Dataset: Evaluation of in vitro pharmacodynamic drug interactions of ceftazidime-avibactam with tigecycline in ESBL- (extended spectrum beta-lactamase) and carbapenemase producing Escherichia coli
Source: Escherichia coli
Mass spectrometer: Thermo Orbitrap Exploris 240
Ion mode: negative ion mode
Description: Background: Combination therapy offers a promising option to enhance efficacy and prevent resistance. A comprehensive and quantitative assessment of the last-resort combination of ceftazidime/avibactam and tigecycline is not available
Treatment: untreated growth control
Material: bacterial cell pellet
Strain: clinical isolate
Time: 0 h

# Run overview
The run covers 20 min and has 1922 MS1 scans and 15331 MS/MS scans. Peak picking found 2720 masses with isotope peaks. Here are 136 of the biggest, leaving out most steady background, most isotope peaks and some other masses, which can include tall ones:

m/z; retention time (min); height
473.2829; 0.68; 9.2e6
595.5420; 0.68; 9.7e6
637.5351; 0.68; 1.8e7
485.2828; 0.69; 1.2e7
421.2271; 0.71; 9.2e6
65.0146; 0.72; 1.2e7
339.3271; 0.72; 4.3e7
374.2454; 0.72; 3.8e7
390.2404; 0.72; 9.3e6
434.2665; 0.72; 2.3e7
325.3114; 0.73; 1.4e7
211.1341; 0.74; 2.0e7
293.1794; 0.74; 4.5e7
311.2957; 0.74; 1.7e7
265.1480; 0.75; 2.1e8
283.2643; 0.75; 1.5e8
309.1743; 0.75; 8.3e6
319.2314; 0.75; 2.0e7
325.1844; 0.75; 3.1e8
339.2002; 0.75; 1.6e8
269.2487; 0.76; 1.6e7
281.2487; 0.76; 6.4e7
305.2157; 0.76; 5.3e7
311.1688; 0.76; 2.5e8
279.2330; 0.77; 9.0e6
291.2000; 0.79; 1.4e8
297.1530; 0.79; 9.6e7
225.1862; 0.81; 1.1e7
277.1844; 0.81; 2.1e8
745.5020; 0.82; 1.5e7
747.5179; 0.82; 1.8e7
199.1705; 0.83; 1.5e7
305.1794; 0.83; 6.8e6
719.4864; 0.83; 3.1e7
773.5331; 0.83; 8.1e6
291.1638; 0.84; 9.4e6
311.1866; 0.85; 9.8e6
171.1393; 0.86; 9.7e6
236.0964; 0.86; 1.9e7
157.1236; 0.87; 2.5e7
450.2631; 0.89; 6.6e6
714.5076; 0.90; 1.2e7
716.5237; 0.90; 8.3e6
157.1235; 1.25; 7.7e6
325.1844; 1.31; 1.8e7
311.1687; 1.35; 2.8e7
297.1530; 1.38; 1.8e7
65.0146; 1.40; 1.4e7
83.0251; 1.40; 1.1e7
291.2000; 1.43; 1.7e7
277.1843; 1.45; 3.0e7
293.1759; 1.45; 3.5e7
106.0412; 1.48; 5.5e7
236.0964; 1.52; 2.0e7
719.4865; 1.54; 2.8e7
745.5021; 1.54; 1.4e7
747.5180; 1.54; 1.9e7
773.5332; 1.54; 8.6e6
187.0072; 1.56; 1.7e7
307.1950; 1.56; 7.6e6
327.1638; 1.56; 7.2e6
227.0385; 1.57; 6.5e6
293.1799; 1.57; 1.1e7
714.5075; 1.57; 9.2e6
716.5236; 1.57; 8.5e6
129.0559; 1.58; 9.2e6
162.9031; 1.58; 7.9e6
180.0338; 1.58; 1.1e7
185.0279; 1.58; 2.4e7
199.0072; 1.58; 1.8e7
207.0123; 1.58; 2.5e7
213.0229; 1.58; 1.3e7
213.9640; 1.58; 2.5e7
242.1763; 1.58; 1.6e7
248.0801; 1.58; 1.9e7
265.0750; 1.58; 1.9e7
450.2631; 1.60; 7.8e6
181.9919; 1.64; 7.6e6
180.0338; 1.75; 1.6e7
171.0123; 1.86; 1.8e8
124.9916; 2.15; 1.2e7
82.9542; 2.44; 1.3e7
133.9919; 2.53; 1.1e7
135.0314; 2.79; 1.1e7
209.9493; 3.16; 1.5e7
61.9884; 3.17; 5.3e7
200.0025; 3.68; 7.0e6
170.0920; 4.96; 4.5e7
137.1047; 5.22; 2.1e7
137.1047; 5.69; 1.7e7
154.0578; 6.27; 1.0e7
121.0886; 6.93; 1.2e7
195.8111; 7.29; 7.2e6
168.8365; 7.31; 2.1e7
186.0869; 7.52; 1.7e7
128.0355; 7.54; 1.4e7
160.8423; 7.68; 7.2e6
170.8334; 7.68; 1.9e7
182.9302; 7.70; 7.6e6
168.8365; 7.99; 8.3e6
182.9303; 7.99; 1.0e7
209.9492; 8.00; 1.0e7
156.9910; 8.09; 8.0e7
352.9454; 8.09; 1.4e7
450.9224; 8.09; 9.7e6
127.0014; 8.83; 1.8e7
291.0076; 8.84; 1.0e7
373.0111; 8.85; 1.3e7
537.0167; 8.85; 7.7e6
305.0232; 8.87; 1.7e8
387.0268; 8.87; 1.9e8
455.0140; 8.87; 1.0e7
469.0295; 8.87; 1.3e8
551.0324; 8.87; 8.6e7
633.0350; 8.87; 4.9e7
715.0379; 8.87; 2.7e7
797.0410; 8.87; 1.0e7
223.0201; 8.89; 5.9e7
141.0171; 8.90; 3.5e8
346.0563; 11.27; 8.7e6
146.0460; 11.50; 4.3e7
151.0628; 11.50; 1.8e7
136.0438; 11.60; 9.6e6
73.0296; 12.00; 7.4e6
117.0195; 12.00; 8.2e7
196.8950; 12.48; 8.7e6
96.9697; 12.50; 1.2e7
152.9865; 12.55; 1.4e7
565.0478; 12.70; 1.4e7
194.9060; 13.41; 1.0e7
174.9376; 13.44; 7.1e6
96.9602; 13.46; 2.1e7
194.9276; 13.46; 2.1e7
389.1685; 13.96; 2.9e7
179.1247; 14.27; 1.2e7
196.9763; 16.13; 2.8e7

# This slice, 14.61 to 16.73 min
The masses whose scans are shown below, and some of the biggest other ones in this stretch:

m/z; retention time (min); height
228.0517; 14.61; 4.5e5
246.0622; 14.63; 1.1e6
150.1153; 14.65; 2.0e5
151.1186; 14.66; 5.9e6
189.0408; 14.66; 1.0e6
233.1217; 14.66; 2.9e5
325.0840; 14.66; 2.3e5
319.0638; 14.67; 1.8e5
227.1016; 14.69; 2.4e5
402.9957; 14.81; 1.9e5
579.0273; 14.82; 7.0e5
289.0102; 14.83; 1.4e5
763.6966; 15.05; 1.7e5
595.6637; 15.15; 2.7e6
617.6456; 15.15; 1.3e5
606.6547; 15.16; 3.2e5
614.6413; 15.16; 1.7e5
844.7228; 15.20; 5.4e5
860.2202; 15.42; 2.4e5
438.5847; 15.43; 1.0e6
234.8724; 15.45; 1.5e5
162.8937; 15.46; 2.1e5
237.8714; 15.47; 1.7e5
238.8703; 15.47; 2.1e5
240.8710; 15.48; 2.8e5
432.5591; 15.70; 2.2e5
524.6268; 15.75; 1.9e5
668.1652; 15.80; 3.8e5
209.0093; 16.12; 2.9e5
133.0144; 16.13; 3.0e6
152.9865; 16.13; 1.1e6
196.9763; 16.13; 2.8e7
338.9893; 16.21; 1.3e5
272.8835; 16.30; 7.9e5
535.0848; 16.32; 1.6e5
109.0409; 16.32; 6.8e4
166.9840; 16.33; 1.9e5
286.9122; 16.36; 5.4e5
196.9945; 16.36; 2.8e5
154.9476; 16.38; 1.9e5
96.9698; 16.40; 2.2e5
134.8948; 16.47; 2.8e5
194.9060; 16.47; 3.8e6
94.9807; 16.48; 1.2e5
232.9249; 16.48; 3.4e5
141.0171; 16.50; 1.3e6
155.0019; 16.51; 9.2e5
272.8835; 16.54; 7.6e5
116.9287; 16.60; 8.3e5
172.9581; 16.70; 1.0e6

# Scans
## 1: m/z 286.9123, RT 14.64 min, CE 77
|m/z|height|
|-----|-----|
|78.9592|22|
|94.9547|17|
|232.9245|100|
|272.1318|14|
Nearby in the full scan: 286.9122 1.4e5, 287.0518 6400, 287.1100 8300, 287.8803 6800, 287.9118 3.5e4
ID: Likely inorganic or metal-containing ion.

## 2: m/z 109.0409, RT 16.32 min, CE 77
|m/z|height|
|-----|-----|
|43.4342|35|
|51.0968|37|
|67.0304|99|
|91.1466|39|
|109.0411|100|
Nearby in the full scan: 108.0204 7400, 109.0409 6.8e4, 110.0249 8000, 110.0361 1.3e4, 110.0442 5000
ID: Ion formula C5H5N2O-; adduct and structure open. A better scan would help confirm this.

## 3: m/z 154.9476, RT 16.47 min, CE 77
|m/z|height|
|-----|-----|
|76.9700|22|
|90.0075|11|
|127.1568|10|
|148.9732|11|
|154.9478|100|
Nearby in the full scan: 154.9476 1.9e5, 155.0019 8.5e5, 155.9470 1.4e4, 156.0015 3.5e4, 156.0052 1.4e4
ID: Ion formula probably C2H3O4S2-. A better scan would help confirm this. The spectrum may be mixed.

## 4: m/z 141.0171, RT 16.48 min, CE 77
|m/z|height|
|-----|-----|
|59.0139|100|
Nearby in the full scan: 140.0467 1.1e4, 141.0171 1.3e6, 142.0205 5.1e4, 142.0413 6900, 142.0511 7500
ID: Ion formula probably C4H6NaO4-. This ion alone may not settle the call.
Annotated peaks:
  59.0139 C2H3O2-

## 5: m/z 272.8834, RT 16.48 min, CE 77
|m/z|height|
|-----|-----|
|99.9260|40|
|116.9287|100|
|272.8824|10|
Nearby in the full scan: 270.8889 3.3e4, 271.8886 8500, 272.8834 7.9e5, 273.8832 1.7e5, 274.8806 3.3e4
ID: Likely inorganic or metal-containing ion. A better scan would help confirm this.

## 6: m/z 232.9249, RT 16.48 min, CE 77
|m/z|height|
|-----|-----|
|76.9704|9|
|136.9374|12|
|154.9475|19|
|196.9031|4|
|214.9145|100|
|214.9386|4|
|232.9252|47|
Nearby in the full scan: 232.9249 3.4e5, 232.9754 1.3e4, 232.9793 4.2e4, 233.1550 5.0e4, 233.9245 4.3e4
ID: Likely inorganic or metal-containing ion.

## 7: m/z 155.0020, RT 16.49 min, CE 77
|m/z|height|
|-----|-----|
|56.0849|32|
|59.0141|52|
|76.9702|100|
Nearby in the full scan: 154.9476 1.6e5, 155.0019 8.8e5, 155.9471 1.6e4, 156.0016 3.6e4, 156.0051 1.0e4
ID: Ion formula probably C3H7O5S-.
Ranked candidates for C3H8O5S [M-H]-:
  0.13 methyl 2,2-dihydroxyethanesulfonate, COS(=O)(=O)CC(O)O
  0.87 something else
Annotated peaks:
  59.0141 C2H3O2-
  76.9702 CHO2S-

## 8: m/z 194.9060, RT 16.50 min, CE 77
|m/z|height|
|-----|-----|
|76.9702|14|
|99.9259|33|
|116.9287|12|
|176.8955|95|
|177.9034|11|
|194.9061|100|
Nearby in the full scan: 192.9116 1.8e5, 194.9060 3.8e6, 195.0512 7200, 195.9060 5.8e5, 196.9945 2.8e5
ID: Likely inorganic or metal-containing ion.

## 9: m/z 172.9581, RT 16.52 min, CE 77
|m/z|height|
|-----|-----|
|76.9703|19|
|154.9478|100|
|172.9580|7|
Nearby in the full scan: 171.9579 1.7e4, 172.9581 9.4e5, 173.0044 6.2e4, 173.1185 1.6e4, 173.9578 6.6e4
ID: Ion formula probably C2H5O5S2-. This ion alone may not settle the call.
Annotated peaks:
  76.9703 CHO2S-
  154.9478 C2H3O4S2-
  172.9580 C2H5O5S2- precursor

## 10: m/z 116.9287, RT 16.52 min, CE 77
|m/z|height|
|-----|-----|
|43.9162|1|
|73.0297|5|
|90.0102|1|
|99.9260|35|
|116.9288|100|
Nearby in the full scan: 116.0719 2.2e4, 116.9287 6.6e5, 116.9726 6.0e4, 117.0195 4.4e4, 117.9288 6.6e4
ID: Likely inorganic or metal-containing ion.

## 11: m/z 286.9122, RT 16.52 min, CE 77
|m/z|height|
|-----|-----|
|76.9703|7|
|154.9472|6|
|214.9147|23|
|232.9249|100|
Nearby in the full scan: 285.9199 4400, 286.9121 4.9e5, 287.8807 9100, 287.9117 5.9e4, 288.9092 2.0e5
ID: Likely inorganic or metal-containing ion. A better scan would help confirm this.

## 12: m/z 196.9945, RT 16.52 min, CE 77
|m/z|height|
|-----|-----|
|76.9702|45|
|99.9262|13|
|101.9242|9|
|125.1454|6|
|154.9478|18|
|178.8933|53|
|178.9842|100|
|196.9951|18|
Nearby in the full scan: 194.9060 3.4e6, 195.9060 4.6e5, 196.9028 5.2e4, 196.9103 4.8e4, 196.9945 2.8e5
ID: Likely inorganic or metal-containing ion.

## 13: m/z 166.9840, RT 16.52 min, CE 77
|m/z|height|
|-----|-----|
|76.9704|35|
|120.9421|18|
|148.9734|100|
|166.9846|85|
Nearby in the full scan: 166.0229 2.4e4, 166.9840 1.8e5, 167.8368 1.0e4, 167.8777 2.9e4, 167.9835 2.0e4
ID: Likely inorganic or metal-containing ion.

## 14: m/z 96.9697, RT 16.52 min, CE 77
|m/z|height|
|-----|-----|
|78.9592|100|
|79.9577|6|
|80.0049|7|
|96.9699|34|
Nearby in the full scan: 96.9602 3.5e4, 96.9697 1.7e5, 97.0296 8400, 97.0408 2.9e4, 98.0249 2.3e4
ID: Ion formula probably CH2ClO3-.
Ranked candidates for CH3ClO3 [M-H]-:
  0.14 chloromethanetriol, OC(O)(O)Cl
  0.86 something else
Annotated peaks:
  78.9592 CClO2-
  96.9699 CH2ClO3- precursor

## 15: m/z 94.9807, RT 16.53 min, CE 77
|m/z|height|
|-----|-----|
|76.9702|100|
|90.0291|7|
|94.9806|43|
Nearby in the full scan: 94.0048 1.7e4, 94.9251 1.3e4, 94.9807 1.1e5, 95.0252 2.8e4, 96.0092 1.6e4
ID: Ion formula CH3O3S-; adduct and structure open. A better scan would help confirm this.
Ranked candidates for CH4O3S [M-H]-:
  0.22 Methanesulfonic acid, CS(=O)(=O)O
  0.05 C=S(=O)(O)O
  0.03 hydroxymethanesulfinic acid, O=S(O)CO
  0.70 something else
Annotated peaks:
  76.9702 CHO2S-
  94.9806 CH3O3S- precursor

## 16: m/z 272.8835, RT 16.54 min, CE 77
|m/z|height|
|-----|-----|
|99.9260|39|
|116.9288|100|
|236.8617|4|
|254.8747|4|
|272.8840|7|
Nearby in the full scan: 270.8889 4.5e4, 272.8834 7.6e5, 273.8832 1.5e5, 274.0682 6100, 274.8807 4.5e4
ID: Likely inorganic or metal-containing ion. A better scan would help confirm this.

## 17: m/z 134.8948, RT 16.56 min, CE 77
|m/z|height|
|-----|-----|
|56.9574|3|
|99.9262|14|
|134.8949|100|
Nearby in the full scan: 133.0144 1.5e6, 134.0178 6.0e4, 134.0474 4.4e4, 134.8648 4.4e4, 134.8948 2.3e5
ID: Likely inorganic or metal-containing ion. A better scan would help confirm this.

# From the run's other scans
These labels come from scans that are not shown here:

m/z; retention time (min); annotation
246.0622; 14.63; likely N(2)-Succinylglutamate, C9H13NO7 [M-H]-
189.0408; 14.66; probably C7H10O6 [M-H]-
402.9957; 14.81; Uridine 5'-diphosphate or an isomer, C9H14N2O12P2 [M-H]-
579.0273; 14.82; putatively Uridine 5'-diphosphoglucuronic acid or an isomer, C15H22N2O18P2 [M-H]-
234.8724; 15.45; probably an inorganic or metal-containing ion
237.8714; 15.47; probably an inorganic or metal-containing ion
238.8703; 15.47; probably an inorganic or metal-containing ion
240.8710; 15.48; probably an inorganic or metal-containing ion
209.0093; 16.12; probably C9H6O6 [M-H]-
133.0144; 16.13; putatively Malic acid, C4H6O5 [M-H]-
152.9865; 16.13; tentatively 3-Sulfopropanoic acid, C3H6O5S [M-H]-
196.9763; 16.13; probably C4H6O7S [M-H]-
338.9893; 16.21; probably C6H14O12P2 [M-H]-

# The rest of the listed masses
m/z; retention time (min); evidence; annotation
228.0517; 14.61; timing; probably [M-H-H2O]- of the molecule that gives 246.0622 (likely N(2)-Succinylglutamate)
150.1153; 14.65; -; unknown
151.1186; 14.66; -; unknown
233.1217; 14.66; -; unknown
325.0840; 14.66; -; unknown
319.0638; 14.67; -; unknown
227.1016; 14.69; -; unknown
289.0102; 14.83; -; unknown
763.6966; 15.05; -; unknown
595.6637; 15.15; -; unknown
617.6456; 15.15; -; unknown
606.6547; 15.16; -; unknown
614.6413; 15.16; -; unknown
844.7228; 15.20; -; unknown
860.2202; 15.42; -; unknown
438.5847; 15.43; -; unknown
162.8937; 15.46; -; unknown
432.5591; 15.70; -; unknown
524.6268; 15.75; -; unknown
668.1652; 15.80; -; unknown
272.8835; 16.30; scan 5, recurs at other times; probably an inorganic or metal-containing ion (perhaps background, or a peak's tail)
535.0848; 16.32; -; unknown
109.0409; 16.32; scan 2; probably C5H5N2O-
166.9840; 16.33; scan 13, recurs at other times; probably an inorganic or metal-containing ion (perhaps background, or a peak's tail)
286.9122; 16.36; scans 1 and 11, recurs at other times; probably an inorganic or metal-containing ion (perhaps background, or a peak's tail)
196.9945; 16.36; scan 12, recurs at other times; probably an inorganic or metal-containing ion (perhaps background, or a peak's tail)
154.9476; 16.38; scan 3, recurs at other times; tentatively C2H3O4S2- (the spectrum may be mixed) (perhaps background, or a peak's tail)
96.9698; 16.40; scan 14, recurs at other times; tentatively CH2ClO3- (perhaps background, or a peak's tail)
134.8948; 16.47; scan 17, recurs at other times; probably an inorganic or metal-containing ion (perhaps background, or a peak's tail)
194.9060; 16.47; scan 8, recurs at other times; probably an inorganic or metal-containing ion (perhaps background, or a peak's tail)
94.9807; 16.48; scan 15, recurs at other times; probably CH3O3S- (perhaps background, or a peak's tail)
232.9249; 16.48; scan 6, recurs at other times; probably an inorganic or metal-containing ion (perhaps background, or a peak's tail)
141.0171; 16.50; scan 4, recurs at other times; tentatively C4H6NaO4- (perhaps background, or a peak's tail)
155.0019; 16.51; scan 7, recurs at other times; tentatively C3H7O5S- (perhaps background, or a peak's tail)
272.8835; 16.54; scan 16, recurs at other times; probably an inorganic or metal-containing ion (perhaps background, or a peak's tail)
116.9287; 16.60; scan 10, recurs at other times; probably an inorganic or metal-containing ion (perhaps background, or a peak's tail)
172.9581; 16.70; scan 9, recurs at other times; tentatively C2H5O5S2- (perhaps background, or a peak's tail)

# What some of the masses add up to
- At 14.63 min, 2 masses probably come from one molecule, likely N(2)-Succinylglutamate (C9H13NO7): 246.0622 [M-H]- and 228.0517 [M-H-H2O]-.